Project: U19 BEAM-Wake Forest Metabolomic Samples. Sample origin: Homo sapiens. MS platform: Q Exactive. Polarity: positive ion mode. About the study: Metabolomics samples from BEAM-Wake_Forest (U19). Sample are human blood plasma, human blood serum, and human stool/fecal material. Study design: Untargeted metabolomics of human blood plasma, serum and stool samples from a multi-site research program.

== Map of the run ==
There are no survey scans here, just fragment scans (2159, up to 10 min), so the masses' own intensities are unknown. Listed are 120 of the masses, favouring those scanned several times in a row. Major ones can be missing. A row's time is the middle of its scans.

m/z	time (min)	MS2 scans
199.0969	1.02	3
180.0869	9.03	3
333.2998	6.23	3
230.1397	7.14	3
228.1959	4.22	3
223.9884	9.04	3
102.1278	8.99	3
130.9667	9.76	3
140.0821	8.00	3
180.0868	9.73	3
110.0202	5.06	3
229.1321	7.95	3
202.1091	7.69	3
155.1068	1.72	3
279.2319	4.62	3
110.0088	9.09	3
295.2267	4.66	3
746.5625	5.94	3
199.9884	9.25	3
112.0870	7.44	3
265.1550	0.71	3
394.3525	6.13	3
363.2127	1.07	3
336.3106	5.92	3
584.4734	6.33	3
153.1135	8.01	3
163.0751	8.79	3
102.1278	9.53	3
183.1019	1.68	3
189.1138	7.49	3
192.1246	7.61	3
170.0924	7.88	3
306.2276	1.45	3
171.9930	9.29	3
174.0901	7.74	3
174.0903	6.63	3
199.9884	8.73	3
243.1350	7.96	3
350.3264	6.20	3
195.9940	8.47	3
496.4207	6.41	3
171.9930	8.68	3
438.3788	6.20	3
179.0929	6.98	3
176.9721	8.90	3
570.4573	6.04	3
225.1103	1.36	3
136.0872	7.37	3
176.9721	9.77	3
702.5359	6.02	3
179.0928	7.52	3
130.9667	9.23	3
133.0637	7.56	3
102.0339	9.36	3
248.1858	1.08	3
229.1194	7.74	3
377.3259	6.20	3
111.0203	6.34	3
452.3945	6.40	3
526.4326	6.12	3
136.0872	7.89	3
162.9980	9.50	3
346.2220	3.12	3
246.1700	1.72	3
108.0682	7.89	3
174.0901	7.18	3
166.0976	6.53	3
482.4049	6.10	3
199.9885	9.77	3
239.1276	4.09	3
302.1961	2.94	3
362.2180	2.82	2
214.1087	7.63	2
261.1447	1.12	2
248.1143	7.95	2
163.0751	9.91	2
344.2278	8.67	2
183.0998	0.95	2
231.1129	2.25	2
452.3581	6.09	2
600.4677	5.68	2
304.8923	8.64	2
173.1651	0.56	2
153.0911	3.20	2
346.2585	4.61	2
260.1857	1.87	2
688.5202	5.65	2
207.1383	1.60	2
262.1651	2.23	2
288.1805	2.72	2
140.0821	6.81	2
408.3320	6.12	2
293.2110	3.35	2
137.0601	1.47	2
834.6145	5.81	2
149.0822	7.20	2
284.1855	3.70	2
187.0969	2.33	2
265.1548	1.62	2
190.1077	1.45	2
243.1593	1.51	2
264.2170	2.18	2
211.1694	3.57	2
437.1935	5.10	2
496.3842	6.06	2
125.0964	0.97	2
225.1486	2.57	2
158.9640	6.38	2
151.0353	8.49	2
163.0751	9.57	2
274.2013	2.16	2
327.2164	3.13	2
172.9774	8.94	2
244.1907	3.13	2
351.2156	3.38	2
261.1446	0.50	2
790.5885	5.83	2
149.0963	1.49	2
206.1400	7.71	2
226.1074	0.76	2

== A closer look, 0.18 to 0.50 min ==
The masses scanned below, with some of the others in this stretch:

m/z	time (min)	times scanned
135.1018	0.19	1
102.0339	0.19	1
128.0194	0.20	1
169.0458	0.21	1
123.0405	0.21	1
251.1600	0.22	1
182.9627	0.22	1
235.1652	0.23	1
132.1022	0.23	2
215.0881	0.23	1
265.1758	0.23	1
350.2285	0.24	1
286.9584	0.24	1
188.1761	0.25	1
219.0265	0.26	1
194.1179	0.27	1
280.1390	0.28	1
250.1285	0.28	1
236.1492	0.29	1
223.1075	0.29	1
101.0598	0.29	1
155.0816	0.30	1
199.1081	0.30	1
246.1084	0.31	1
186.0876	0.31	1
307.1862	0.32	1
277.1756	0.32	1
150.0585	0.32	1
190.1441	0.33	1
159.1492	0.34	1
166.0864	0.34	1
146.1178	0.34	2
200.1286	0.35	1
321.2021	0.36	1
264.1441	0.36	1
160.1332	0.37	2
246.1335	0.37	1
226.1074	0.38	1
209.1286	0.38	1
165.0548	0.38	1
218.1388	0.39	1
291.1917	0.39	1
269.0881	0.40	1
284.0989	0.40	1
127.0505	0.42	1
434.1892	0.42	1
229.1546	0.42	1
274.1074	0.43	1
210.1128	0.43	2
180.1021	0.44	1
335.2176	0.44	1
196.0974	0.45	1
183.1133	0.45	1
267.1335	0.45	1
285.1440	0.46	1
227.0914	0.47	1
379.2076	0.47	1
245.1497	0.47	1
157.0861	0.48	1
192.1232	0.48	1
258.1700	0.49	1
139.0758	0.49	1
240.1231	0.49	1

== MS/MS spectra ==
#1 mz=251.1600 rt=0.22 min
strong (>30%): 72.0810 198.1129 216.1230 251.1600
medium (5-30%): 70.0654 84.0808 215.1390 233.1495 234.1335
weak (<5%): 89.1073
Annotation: Likely formula C10H22N2O5 ([M+H]+, ion C10H23N2O5+). Estimated probability 1.00. Likely class: Organooxygen compounds.
Fragment ions: 70.0654 = C4H8N+ | 72.0810 = C4H10N+ | 84.0808 = C5H10N+ | 89.1073 = C4H13N2+ | 198.1129 = C10H16NO3+ (loss of 2 H2O + NH3) | 215.1390 = C10H19N2O3+ (loss of 2 H2O) | 216.1230 = C10H18NO4+ (loss of H2O + NH3) | 233.1495 = C10H21N2O4+ (loss of H2O) | 234.1335 = C10H20NO5+ (loss of NH3) | 251.1600 = C10H23N2O5+ (precursor)
Possible structures for C10H22N2O5 [M+H]+ (probability): NCCCCNCC(=O)C(O)C(O)C(O)CO (in silico) 0.05 | NCCCCNC1C(O)OC(CO)C(O)C1O (in silico) 0.04 | NCCCCNCC1(O)OC(CO)C(O)C1O (in silico) 0.04 | NCCCCNC(C=O)C(O)C(O)C(O)CO (in silico) 0.03 | none of these 0.84

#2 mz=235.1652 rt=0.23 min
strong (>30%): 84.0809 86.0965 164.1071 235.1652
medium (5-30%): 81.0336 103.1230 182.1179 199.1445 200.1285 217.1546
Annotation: Likely formula C10H22N2O4 ([M+H]+, ion C10H23N2O4+). Estimated probability 0.97. Likely class: Organooxygen compounds.
Fragment ions: 81.0336 = C5H5O+ | 84.0809 = C5H10N+ | 86.0965 = C5H12N+ | 103.1230 = C5H15N2+ | 164.1071 = C10H14NO+ | 182.1179 = C10H16NO2+ (loss of 2 H2O + NH3) | 199.1445 = C10H19N2O2+ (loss of 2 H2O) | 200.1285 = C10H18NO3+ (loss of H2O + NH3) | 217.1546 = C10H21N2O3+ (loss of H2O) | 235.1652 = C10H23N2O4+ (precursor)
Possible structures for C10H22N2O4 [M+H]+ (probability): 1-(5-aminopentylamino)-3,4,5-trihydroxypentan-2-one, NCCCCCNCC(=O)C(O)C(O)CO 0.39 | NCCCCCNCC1OC(O)C(O)C1O (in silico) 0.03 | none of these 0.58

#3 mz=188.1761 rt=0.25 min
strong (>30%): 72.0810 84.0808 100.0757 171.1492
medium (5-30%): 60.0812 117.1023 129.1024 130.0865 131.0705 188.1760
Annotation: Level 2: N1-Acetylspermidine | C9H21N3O | [M+H]+ | CC(=O)NCCCNCCCCN No standard was run, so an isomer is possible. Compound class: Organic acids and derivatives > Carboximidic acids and derivatives.
Fragment ions: 60.0812 = C3H10N+ | 72.0810 = C4H10N+ from *CCCCN | 84.0808 = C5H10N+ | 100.0757 = C5H10NO+ from *CCCNC(C)=O | 117.1023 = C5H13N2O+ from *NCCCNC(C)=O | 129.1024 = C6H13N2O+ from *CNCCCNC(C)=O | 171.1492 = C9H19N2O+ (loss of NH3) | 188.1760 = C9H22N3O+ (precursor)

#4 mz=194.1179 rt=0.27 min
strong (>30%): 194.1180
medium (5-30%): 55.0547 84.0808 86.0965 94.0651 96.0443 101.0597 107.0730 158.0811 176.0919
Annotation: Ion formula C11H16NO2+; adduct and structure open. Estimated probability 0.93.
Fragment ions: 55.0547 = C4H7+ | 84.0808 = C5H10N+ | 86.0965 = C5H12N+ | 94.0651 = C6H8N+ | 96.0443 = C5H6NO+ (loss of C6H10O) | 101.0597 = C5H9O2+ (loss of C6H7N) | 107.0730 = C7H9N+• | 194.1180 = C11H16NO2+ (precursor)

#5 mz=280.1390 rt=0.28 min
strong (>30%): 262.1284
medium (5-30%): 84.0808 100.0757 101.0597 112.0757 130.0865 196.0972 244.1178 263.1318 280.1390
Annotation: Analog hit: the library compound | CC(CO)NC(C=O)C(O)C(O)C(O)CO | [M+H]+ | delta +42.0106 | +C2H2O. Formula C11H21NO7, [M+H]+. Treat the relationship as a lead only.
Fragment ions: 84.0808 = C5H10N+ | 100.0757 = C5H10NO+ | 112.0757 = C6H10NO+ | 130.0865 = C6H12NO2+ | 196.0972 = C10H14NO3+ | 244.1178 = C11H18NO5+ (loss of 2 H2O) | 262.1284 = C11H20NO6+ (loss of H2O) | 280.1390 = C11H22NO7+ (precursor)

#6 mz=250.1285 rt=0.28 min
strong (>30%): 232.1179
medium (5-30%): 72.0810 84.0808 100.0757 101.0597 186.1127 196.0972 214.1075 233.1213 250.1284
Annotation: Likely formula C10H19NO6 ([M+H]+, ion C10H20NO6+). Estimated probability 0.93.
Fragment ions: 72.0810 = C4H10N+ | 84.0808 = C5H10N+ | 100.0757 = C5H10NO+ | 101.0597 = C5H9O2+ | 186.1127 = C9H16NO3+ (loss of CH2O2 + H2O) | 196.0972 = C10H14NO3+ (loss of 3 H2O) | 214.1075 = C10H16NO4+ (loss of 2 H2O) | 232.1179 = C10H18NO5+ (loss of H2O) | 250.1284 = C10H20NO6+ (precursor)
Possible structures for C10H19NO6 [M+H]+ (probability): CC(C)C(NCC1(O)OCC(O)C1O)C(=O)O (in silico) 0.12 | CC(C)C(NCC(=O)C(O)C(O)CO)C(=O)O 0.08 | none of these 0.80

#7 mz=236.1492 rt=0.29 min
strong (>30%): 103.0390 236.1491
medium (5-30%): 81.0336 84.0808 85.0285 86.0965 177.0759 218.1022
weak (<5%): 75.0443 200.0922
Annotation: Ion formula C10H22NO5+; adduct and structure open. Estimated probability 0.99.
Fragment ions: 75.0443 = C3H7O2+ | 81.0336 = C5H5O+ | 84.0808 = C5H10N+ | 85.0285 = C4H5O2+ | 86.0965 = C5H12N+ | 103.0390 = C4H7O3+ | 177.0759 = C7H13O5+ (loss of C3H9N) | 236.1491 = C10H22NO5+ (precursor)

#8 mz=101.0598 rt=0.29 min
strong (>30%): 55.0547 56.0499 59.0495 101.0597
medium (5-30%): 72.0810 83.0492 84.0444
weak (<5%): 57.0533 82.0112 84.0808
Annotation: Ion formula C5H9O2+; adduct and structure open. Possibly formed in the source. Estimated probability 1.00.
Fragment ions: 55.0547 = C4H7+ (loss of CH2O2) | 59.0495 = C3H7O+ (loss of C2H2O) | 83.0492 = C5H7O+ (loss of H2O) | 101.0597 = C5H9O2+ (precursor)

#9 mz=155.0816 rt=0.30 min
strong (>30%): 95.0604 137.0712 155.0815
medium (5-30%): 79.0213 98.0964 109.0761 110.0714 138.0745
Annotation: Likely formula C7H10N2O2 ([M+H]+, ion C7H11N2O2+). Estimated probability 0.96.
Fragment ions: 95.0604 = C5H7N2+ (loss of C2H4O2) | 109.0761 = C6H9N2+ (loss of CH2O2) | 137.0712 = C7H9N2O+ (loss of H2O) | 155.0815 = C7H11N2O2+ (precursor)
Possible structures for C7H10N2O2 [M+H]+ (probability): 3-(1-methylimidazol-4-yl)propanoic acid, Cn1cnc(CCC(=O)O)c1 0.13 | none of these 0.87

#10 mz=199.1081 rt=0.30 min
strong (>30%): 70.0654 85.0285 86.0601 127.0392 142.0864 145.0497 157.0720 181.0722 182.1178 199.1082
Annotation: Mass differences fit C5H7NO3 to 70.0654. Small ions: 142.0864 C7H12NO2+, 127.0392 C6H7O3+, 86.0601 C4H8NO+, 85.0285 C4H5O2+, 70.0654 C4H8N+. No confident formula. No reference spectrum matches.

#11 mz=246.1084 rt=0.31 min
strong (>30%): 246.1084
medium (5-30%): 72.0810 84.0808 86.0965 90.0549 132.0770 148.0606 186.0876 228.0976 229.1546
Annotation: Ion formula C9H16N3O5+; adduct and structure open. Estimated probability 0.97.
Fragment ions: 72.0810 = C4H10N+ | 84.0808 = C5H10N+ | 86.0965 = C5H12N+ | 90.0549 = C3H8NO2+ | 132.0770 = C4H10N3O2+ | 148.0606 = C5H10NO4+ (loss of C4H6N2O) | 186.0876 = C7H12N3O3+ (loss of C2H4O2) | 228.0976 = C9H14N3O4+ (loss of H2O) | 246.1084 = C9H16N3O5+ (precursor)

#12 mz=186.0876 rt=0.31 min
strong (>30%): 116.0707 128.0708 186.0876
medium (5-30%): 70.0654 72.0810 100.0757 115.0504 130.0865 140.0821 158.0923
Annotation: Ion formula probably C7H12N3O3+. Estimated probability 0.81.
Fragment ions: 70.0654 = C4H8N+ | 72.0810 = C4H10N+ | 100.0757 = C5H10NO+ (loss of C2H2N2O2) | 115.0504 = C4H7N2O2+ (loss of C3H5NO) | 116.0707 = C5H10NO2+ (loss of C2H2N2O) | 128.0708 = C6H10NO2+ (loss of CH2N2O) | 130.0865 = C6H12NO2+ (loss of CN2O) | 140.0821 = C6H10N3O+ (loss of CH2O2) | 158.0923 = C6H12N3O2+ (loss of CO) | 186.0876 = C7H12N3O3+ (precursor)

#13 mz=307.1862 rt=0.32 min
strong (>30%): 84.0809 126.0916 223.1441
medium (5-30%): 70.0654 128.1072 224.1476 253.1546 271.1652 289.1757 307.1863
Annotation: Likely formula C13H26N2O6 ([M+H]+, ion C13H27N2O6+). Estimated probability 0.97. Likely class: Organooxygen compounds.
Fragment ions: 70.0654 = C4H8N+ | 84.0809 = C5H10N+ | 126.0916 = C7H12NO+ | 128.1072 = C7H14NO+ | 223.1441 = C12H19N2O2+ | 253.1546 = C13H21N2O3+ (loss of 3 H2O) | 271.1652 = C13H23N2O4+ (loss of 2 H2O) | 289.1757 = C13H25N2O5+ (loss of H2O) | 307.1863 = C13H27N2O6+ (precursor)
Possible structures for C13H26N2O6 [M+H]+ (probability): CC(=O)NCCCCCNCC(=O)C(O)C(O)C(O)CO (in silico) 0.18 | CC(=O)NCCCCCNCC1(O)OC(CO)C(O)C1O (in silico) 0.03 | none of these 0.79

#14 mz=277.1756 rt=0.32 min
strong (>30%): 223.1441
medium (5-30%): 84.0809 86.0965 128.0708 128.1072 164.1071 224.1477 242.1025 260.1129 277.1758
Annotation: Likely formula C12H24N2O5 ([M+H]+, ion C12H25N2O5+). Estimated probability 0.95. Likely class: Organooxygen compounds.
Fragment ions: 84.0809 = C5H10N+ | 86.0965 = C5H12N+ | 128.0708 = C6H10NO2+ | 128.1072 = C7H14NO+ | 164.1071 = C10H14NO+ | 223.1441 = C12H19N2O2+ (loss of 3 H2O) | 277.1758 = C12H25N2O5+ (precursor)
Possible structures for C12H24N2O5 [M+H]+ (probability): CC(=O)NCCCCCNCC(=O)C(O)C(O)CO (in silico) 0.15 | CC(=O)NCCCCCNCC1(O)OCC(O)C1O (in silico) 0.05 | none of these 0.80

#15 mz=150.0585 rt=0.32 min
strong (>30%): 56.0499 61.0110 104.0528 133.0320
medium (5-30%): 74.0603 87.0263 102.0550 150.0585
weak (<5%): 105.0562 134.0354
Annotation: Putatively Methionine (C5H11NO2S, [M+H]+): CSCCC(N)C(=O)O. Compound class: Organic acids and derivatives > Carboxylic acids and derivatives.
Fragment ions: 56.0499 = C3H6N+ (loss of C2H6O2S) | 61.0110 = C2H5S+ (loss of C3H7NO2) | 74.0603 = C3H8NO+ (loss of C2H4OS) | 87.0263 = C4H7S+ (loss of CH5NO2) | 102.0550 = C4H8NO2+ (loss of CH4S) | 104.0528 = C4H10NS+ (loss of CH2O2) | 133.0320 = C5H9O2S+ (loss of NH3) | 150.0585 = C5H12NO2S+ (precursor)

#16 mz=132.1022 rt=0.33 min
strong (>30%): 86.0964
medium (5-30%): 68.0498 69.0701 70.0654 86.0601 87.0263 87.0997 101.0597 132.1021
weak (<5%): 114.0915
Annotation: Tentatively Leucine, CC(C)CC(N)C(=O)O or a related isomer (C6H13NO2, [M+H]+). Estimated probability 0.57. Likely class: Carboxylic acids and derivatives.
Fragment ions: 68.0498 = C4H6N+ | 69.0701 = C5H9+ (loss of CH5NO2) | 70.0654 = C4H8N+ (loss of C2H6O2) | 86.0601 = C4H8NO+ (loss of C2H6O) | 86.0964 = C5H12N+ (loss of CH2O2) | 101.0597 = C5H9O2+ (loss of CH5N) | 114.0915 = C6H12NO+ (loss of H2O) | 132.1021 = C6H14NO2+ (precursor)

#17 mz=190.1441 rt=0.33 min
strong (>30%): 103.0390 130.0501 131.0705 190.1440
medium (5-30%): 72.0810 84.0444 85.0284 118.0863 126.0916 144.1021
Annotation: Ion formula C9H20NO3+; adduct and structure open. Estimated probability 0.97.
Fragment ions: 72.0810 = C4H10N+ | 84.0444 = C4H6NO+ | 85.0284 = C4H5O2+ | 103.0390 = C4H7O3+ (loss of C5H13N) | 118.0863 = C5H12NO2+ (loss of C4H8O) | 126.0916 = C7H12NO+ | 131.0705 = C6H11O3+ (loss of C3H9N) | 144.1021 = C7H14NO2+ (loss of C2H6O) | 190.1440 = C9H20NO3+ (precursor)
Possible structures for C9H20NO3 [M]+ (probability): [(2R)-4-ethoxy-2-hydroxy-4-oxobutyl]-trimethylazanium, CCOC(=O)CC(O)C[N+](C)(C)C 0.39 | none of these 0.61

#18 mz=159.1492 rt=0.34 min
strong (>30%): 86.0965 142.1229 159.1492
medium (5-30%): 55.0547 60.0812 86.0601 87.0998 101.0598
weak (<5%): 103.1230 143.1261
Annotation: C8H18N2O, seen as [M+H]+. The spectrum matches C3:0 Cadaverine, CCC(=O)NCCCCCN (MSI level 2). Regioisomers cannot be ruled out by MS2.
Fragment ions: 55.0547 = C4H7+ | 60.0812 = C3H10N+ (loss of C5H9NO) | 86.0601 = C4H8NO+ from *CNC(=O)CC | 86.0965 = C5H12N+ from *CCCCCN | 103.1230 = C5H15N2+ from *NCCCCCN | 142.1229 = C8H16NO+ (loss of NH3) | 159.1492 = C8H19N2O+ (precursor)

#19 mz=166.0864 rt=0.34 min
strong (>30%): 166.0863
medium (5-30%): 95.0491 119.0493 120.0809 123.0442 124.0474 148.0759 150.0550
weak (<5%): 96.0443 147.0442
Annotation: Likely formula C9H11NO2 ([M+H]+, ion C9H12NO2+). Estimated probability 0.74.
Fragment ions: 95.0491 = C6H7O+ (loss of C3H5NO) | 96.0443 = C5H6NO+ (loss of C4H6O) | 119.0493 = C8H7O+ (loss of CH5NO) | 120.0809 = C8H10N+ (loss of CH2O2) | 123.0442 = C7H7O2+ (loss of C2H5N) | 148.0759 = C9H10NO+ (loss of H2O) | 150.0550 = C8H8NO2+ (loss of CH4) | 166.0863 = C9H12NO2+ (precursor)

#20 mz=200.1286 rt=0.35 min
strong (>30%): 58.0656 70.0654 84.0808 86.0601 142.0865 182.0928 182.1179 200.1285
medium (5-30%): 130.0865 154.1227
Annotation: Ion formula C10H18NO3+; adduct and structure open. Estimated probability 0.98.
Fragment ions: 58.0656 = C3H8N+ | 70.0654 = C4H8N+ | 84.0808 = C5H10N+ | 86.0601 = C4H8NO+ | 130.0865 = C6H12NO2+ (loss of C4H6O) | 142.0865 = C7H12NO2+ (loss of C3H6O) | 154.1227 = C9H16NO+ (loss of CH2O2) | 182.1179 = C10H16NO2+ (loss of H2O) | 200.1285 = C10H18NO3+ (precursor)

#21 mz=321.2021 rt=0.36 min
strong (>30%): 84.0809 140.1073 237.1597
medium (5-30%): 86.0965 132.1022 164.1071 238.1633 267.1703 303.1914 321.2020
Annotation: Likely formula C14H28N2O6 ([M+H]+, ion C14H29N2O6+). Estimated probability 0.97.
Fragment ions: 84.0809 = C5H10N+ | 86.0965 = C5H12N+ | 132.1022 = C6H14NO2+ | 140.1073 = C8H14NO+ | 164.1071 = C10H14NO+ | 237.1597 = C13H21N2O2+ | 267.1703 = C14H23N2O3+ (loss of 3 H2O) | 303.1914 = C14H27N2O5+ (loss of H2O) | 321.2020 = C14H29N2O6+ (precursor)
Possible structures for C14H28N2O6 [M+H]+ (probability): CCC(=O)NCCCCCNCC(=O)C(O)C(O)C(O)CO (in silico) 0.20 | none of these 0.80

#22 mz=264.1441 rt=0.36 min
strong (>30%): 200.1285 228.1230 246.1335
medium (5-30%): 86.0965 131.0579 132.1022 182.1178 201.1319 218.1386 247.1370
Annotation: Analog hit: a known compound | CC(C)CC(NC(C=O)C(O)C(O)C(O)CO)C(=O)O | [M+H]+ | delta -30.0106 | -CH2O. Ion C11H22NO6+, neutral C11H21NO6. Treat the relationship as a lead only.
Fragment ions: 86.0965 = C5H12N+ | 132.1022 = C6H14NO2+ | 182.1178 = C10H16NO2+ | 200.1285 = C10H18NO3+ (loss of CH2O2 + H2O) | 218.1386 = C10H20NO4+ (loss of CH2O2) | 228.1230 = C11H18NO4+ (loss of 2 H2O) | 246.1335 = C11H20NO5+ (loss of H2O)

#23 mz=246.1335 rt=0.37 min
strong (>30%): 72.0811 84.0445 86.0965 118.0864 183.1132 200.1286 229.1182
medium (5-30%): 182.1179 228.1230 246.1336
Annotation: Comes out with scan 22, and the two masses fit one molecule, C11H21NO6, as [M+H]+ there and [M+H-H2O]+ here. The ion is then C11H20NO5+.
Fragment ions: 72.0811 = C4H10N+ | 84.0445 = C4H6NO+ | 86.0965 = C5H12N+ | 118.0864 = C5H12NO2+ | 182.1179 = C10H16NO2+ (loss of CH2O2 + H2O) | 200.1286 = C10H18NO3+ (loss of CH2O2) | 228.1230 = C11H18NO4+ (loss of H2O) | 246.1336 = C11H20NO5+ (precursor)

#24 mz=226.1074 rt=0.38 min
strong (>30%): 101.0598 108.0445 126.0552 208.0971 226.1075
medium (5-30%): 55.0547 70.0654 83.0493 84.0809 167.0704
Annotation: Likely formula C11H15NO4 ([M+H]+, ion C11H16NO4+). Estimated probability 0.84.
Fragment ions: 55.0547 = C4H7+ | 70.0654 = C4H8N+ | 83.0493 = C5H7O+ | 84.0809 = C5H10N+ | 101.0598 = C5H9O2+ | 108.0445 = C6H6NO+ | 126.0552 = C6H8NO2+ | 167.0704 = C9H11O3+ (loss of C2H5NO) | 208.0971 = C11H14NO3+ (loss of H2O) | 226.1075 = C11H16NO4+ (precursor)

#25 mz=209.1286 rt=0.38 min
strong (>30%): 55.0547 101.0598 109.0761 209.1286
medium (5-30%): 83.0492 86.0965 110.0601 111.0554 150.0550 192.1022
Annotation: Ion formula probably C11H17N2O2+. Estimated probability 0.84.
Fragment ions: 55.0547 = C4H7+ | 83.0492 = C5H7O+ | 86.0965 = C5H12N+ | 101.0598 = C5H9O2+ | 109.0761 = C6H9N2+ | 110.0601 = C6H8NO+ (loss of C5H9NO) | 111.0554 = C5H7N2O+ (loss of C6H10O) | 150.0550 = C8H8NO2+ (loss of C3H9N) | 192.1022 = C11H14NO2+ (loss of NH3) | 209.1286 = C11H17N2O2+ (precursor)

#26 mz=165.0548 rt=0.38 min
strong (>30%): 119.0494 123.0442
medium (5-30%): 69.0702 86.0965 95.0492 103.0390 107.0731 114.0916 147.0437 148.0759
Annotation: Mass differences fit H2O to 147.0437, C2H2O to 123.0442, CH2O2 to 119.0494. Small ions: 123.0442 C7H7O2+, 114.0916 C6H12NO+, 95.0492 C6H7O+, 86.0965 C5H12N+. No confident formula. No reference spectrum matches.

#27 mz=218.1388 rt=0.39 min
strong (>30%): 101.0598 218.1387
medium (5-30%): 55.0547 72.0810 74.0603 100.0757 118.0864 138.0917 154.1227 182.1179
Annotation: Ion formula C10H20NO4+; adduct and structure open. Estimated probability 1.00.
Fragment ions: 55.0547 = C4H7+ | 72.0810 = C4H10N+ | 74.0603 = C3H8NO+ | 100.0757 = C5H10NO+ | 101.0598 = C5H9O2+ | 118.0864 = C5H12NO2+ | 138.0917 = C8H12NO+ | 154.1227 = C9H16NO+ (loss of CH2O2 + H2O) | 182.1179 = C10H16NO2+ (loss of 2 H2O) | 218.1387 = C10H20NO4+ (precursor)

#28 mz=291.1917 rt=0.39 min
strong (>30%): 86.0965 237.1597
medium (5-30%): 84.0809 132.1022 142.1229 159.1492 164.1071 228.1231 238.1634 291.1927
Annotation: Ion formula probably C13H27N2O5+. Estimated probability 0.51.
Fragment ions: 84.0809 = C5H10N+ | 86.0965 = C5H12N+ | 132.1022 = C6H14NO2+ | 142.1229 = C8H16NO+ | 159.1492 = C8H19N2O+ | 164.1071 = C10H14NO+ | 228.1231 = C11H18NO4+ | 237.1597 = C13H21N2O2+ (loss of 3 H2O) | 291.1927 = C13H27N2O5+ (precursor)
Possible structures for C13H26N2O5 [M+H]+ (probability): CCC(=O)NCCCCCNCC(=O)C(O)C(O)CO (in silico) 0.13 | none of these 0.87

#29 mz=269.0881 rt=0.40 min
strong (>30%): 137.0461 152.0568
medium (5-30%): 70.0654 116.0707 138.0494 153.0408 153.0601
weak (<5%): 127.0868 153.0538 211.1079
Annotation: Ion formula C10H13N4O5+; adduct and structure open.

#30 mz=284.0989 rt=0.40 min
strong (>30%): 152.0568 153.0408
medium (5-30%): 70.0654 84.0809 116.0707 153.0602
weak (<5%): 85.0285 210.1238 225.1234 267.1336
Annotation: [M+H]+ of C10H13N5O5; best candidate, uncertain: Guanosine, Nc1nc2c(ncn2C2OC(CO)C(O)C2O)c(=O)[nH]1. Estimated probability 0.64. Likely class: Purine nucleosides.
Fragment ions: 70.0654 = C4H8N+ | 84.0809 = C5H10N+ | 116.0707 = C5H10NO2+ | 152.0568 = C5H6N5O+ | 153.0408 = C5H5N4O2+
Possible structures for C10H13N5O5 [M+H]+ (probability): Guanosine, Nc1nc2c(ncn2C2OC(CO)C(O)C2O)c(=O)[nH]1 0.64 | none of these 0.36

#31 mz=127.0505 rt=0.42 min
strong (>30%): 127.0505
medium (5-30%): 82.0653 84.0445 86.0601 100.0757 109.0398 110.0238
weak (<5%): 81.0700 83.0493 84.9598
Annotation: Likely formula C5H6N2O2 ([M+H]+, ion C5H7N2O2+).

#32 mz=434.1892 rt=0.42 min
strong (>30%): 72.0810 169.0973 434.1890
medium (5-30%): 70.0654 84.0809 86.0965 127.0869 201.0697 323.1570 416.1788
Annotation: Likely formula C17H31N5O4S2 ([M+H]+, ion C17H32N5O4S2+). Estimated probability 0.85. Likely class: Carboxylic acids and derivatives.
Fragment ions: 70.0654 = C4H8N+ | 72.0810 = C4H10N+ | 84.0809 = C5H10N+ | 86.0965 = C5H12N+ | 127.0869 = C6H11N2O+ | 169.0973 = C8H13N2O2+ | 323.1570 = C12H27N4O2S2+ | 416.1788 = C17H30N5O3S2+ (loss of H2O) | 434.1890 = C17H32N5O4S2+ (precursor)

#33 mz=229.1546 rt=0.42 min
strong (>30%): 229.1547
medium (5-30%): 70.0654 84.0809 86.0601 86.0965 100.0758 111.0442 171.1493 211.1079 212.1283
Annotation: Ion formula C11H21N2O3+; adduct and structure open. Estimated probability 0.90.
Fragment ions: 70.0654 = C4H8N+ | 84.0809 = C5H10N+ | 86.0601 = C4H8NO+ | 86.0965 = C5H12N+ | 100.0758 = C5H10NO+ | 111.0442 = C6H7O2+ | 171.1493 = C9H19N2O+ (loss of C2H2O2) | 212.1283 = C11H18NO3+ (loss of NH3) | 229.1547 = C11H21N2O3+ (precursor)

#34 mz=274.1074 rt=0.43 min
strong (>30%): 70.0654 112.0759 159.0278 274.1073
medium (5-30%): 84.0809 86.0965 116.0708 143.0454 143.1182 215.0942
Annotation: Ion formula probably C15H16NO4+. Estimated probability 0.59.
Fragment ions: 70.0654 = C4H8N+ | 84.0809 = C5H10N+ | 112.0759 = C6H10NO+ | 116.0708 = C5H10NO2+ | 215.0942 = C13H13NO2+• | 274.1073 = C15H16NO4+ (precursor)

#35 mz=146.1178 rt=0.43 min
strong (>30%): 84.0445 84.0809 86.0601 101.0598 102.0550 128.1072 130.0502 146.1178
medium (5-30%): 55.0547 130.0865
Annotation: Ion formula C7H16NO2+; adduct and structure open. Estimated probability 1.00.
Fragment ions: 55.0547 = C4H7+ (loss of C3H9NO2) | 84.0445 = C4H6NO+ | 84.0809 = C5H10N+ (loss of C2H6O2) | 86.0601 = C4H8NO+ (loss of C3H8O) | 101.0598 = C5H9O2+ (loss of C2H7N) | 102.0550 = C4H8NO2+ (loss of C3H8) | 128.1072 = C7H14NO+ (loss of H2O) | 130.0865 = C6H12NO2+ (loss of CH4) | 146.1178 = C7H16NO2+ (precursor)

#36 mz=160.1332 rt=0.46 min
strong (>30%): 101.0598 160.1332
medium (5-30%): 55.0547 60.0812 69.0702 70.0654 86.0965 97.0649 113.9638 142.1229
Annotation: Ion formula C8H18NO2+; adduct and structure open. Estimated probability 0.97.
Fragment ions: 55.0547 = C4H7+ | 60.0812 = C3H10N+ | 69.0702 = C5H9+ (loss of C3H9NO2) | 70.0654 = C4H8N+ (loss of C4H10O2) | 86.0965 = C5H12N+ (loss of C3H6O2) | 97.0649 = C6H9O+ | 101.0598 = C5H9O2+ (loss of C3H9N) | 142.1229 = C8H16NO+ (loss of H2O) | 160.1332 = C8H18NO2+ (precursor)

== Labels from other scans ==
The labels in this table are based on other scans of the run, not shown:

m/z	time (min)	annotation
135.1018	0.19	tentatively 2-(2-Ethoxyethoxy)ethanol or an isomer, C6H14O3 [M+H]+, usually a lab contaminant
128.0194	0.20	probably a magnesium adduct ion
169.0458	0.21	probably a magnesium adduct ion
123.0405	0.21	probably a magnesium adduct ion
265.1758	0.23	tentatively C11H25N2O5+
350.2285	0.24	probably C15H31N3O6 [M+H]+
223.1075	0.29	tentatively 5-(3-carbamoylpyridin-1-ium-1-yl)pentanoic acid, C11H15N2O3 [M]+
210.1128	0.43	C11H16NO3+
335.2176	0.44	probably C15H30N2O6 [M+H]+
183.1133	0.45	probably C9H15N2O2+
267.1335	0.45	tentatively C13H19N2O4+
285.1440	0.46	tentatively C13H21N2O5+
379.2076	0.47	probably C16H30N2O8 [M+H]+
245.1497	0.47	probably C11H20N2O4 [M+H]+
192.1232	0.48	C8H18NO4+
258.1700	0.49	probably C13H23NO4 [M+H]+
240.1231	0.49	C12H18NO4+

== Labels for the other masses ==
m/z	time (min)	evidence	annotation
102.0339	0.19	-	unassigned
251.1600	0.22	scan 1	probably C10H22N2O5 [M+H]+
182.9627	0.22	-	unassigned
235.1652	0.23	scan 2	probably C10H22N2O4 [M+H]+
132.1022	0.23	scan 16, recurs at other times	tentatively Leucine or an isomer, C6H13NO2 [M+H]+ (perhaps background, or a peak's tail)
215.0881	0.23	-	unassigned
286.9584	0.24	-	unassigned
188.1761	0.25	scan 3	putatively N1-Acetylspermidine, C9H21N3O [M+H]+
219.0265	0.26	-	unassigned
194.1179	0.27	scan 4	C11H16NO2+
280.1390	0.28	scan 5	probably C11H21NO7 [M+H]+
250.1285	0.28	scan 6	probably C10H19NO6 [M+H]+
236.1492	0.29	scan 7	C10H22NO5+
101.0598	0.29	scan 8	C5H9O2+
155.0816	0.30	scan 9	probably C7H10N2O2 [M+H]+
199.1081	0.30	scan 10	unassigned
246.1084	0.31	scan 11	C9H16N3O5+
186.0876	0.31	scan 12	tentatively C7H12N3O3+
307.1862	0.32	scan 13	probably C13H26N2O6 [M+H]+
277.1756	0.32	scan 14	probably C12H24N2O5 [M+H]+
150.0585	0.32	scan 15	putatively Methionine, C5H11NO2S [M+H]+
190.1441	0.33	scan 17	C9H20NO3+
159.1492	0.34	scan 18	putatively C3:0 Cadaverine, C8H18N2O [M+H]+
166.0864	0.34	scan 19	probably C9H11NO2 [M+H]+
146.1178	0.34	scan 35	C7H16NO2+
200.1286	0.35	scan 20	C10H18NO3+
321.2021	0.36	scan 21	probably C14H28N2O6 [M+H]+
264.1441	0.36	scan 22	probably C11H21NO6 [M+H]+
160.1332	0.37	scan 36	C8H18NO2+
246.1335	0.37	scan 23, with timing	probably [M+H-H2O]+ of the molecule that gives 264.1441 (C11H21NO6)
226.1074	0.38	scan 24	probably C11H15NO4 [M+H]+
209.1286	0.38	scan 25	tentatively C11H17N2O2+
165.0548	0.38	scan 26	unassigned
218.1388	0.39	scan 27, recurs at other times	C10H20NO4+ (perhaps background, or a peak's tail)
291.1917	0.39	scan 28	tentatively C13H27N2O5+
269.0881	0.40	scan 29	probably C10H13N4O5+
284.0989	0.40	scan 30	tentatively Guanosine, C10H13N5O5 [M+H]+
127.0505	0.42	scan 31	probably C5H6N2O2 [M+H]+
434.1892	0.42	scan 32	probably C17H31N5O4S2 [M+H]+
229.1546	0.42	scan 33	C11H21N2O3+
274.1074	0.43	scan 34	tentatively C15H16NO4+
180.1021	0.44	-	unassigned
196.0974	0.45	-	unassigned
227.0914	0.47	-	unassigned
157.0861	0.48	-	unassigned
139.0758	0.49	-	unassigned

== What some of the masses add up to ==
- At 0.36 min, 2 masses probably come from one molecule, C11H21NO6: 264.1441 [M+H]+ and 246.1335 [M+H-H2O]+.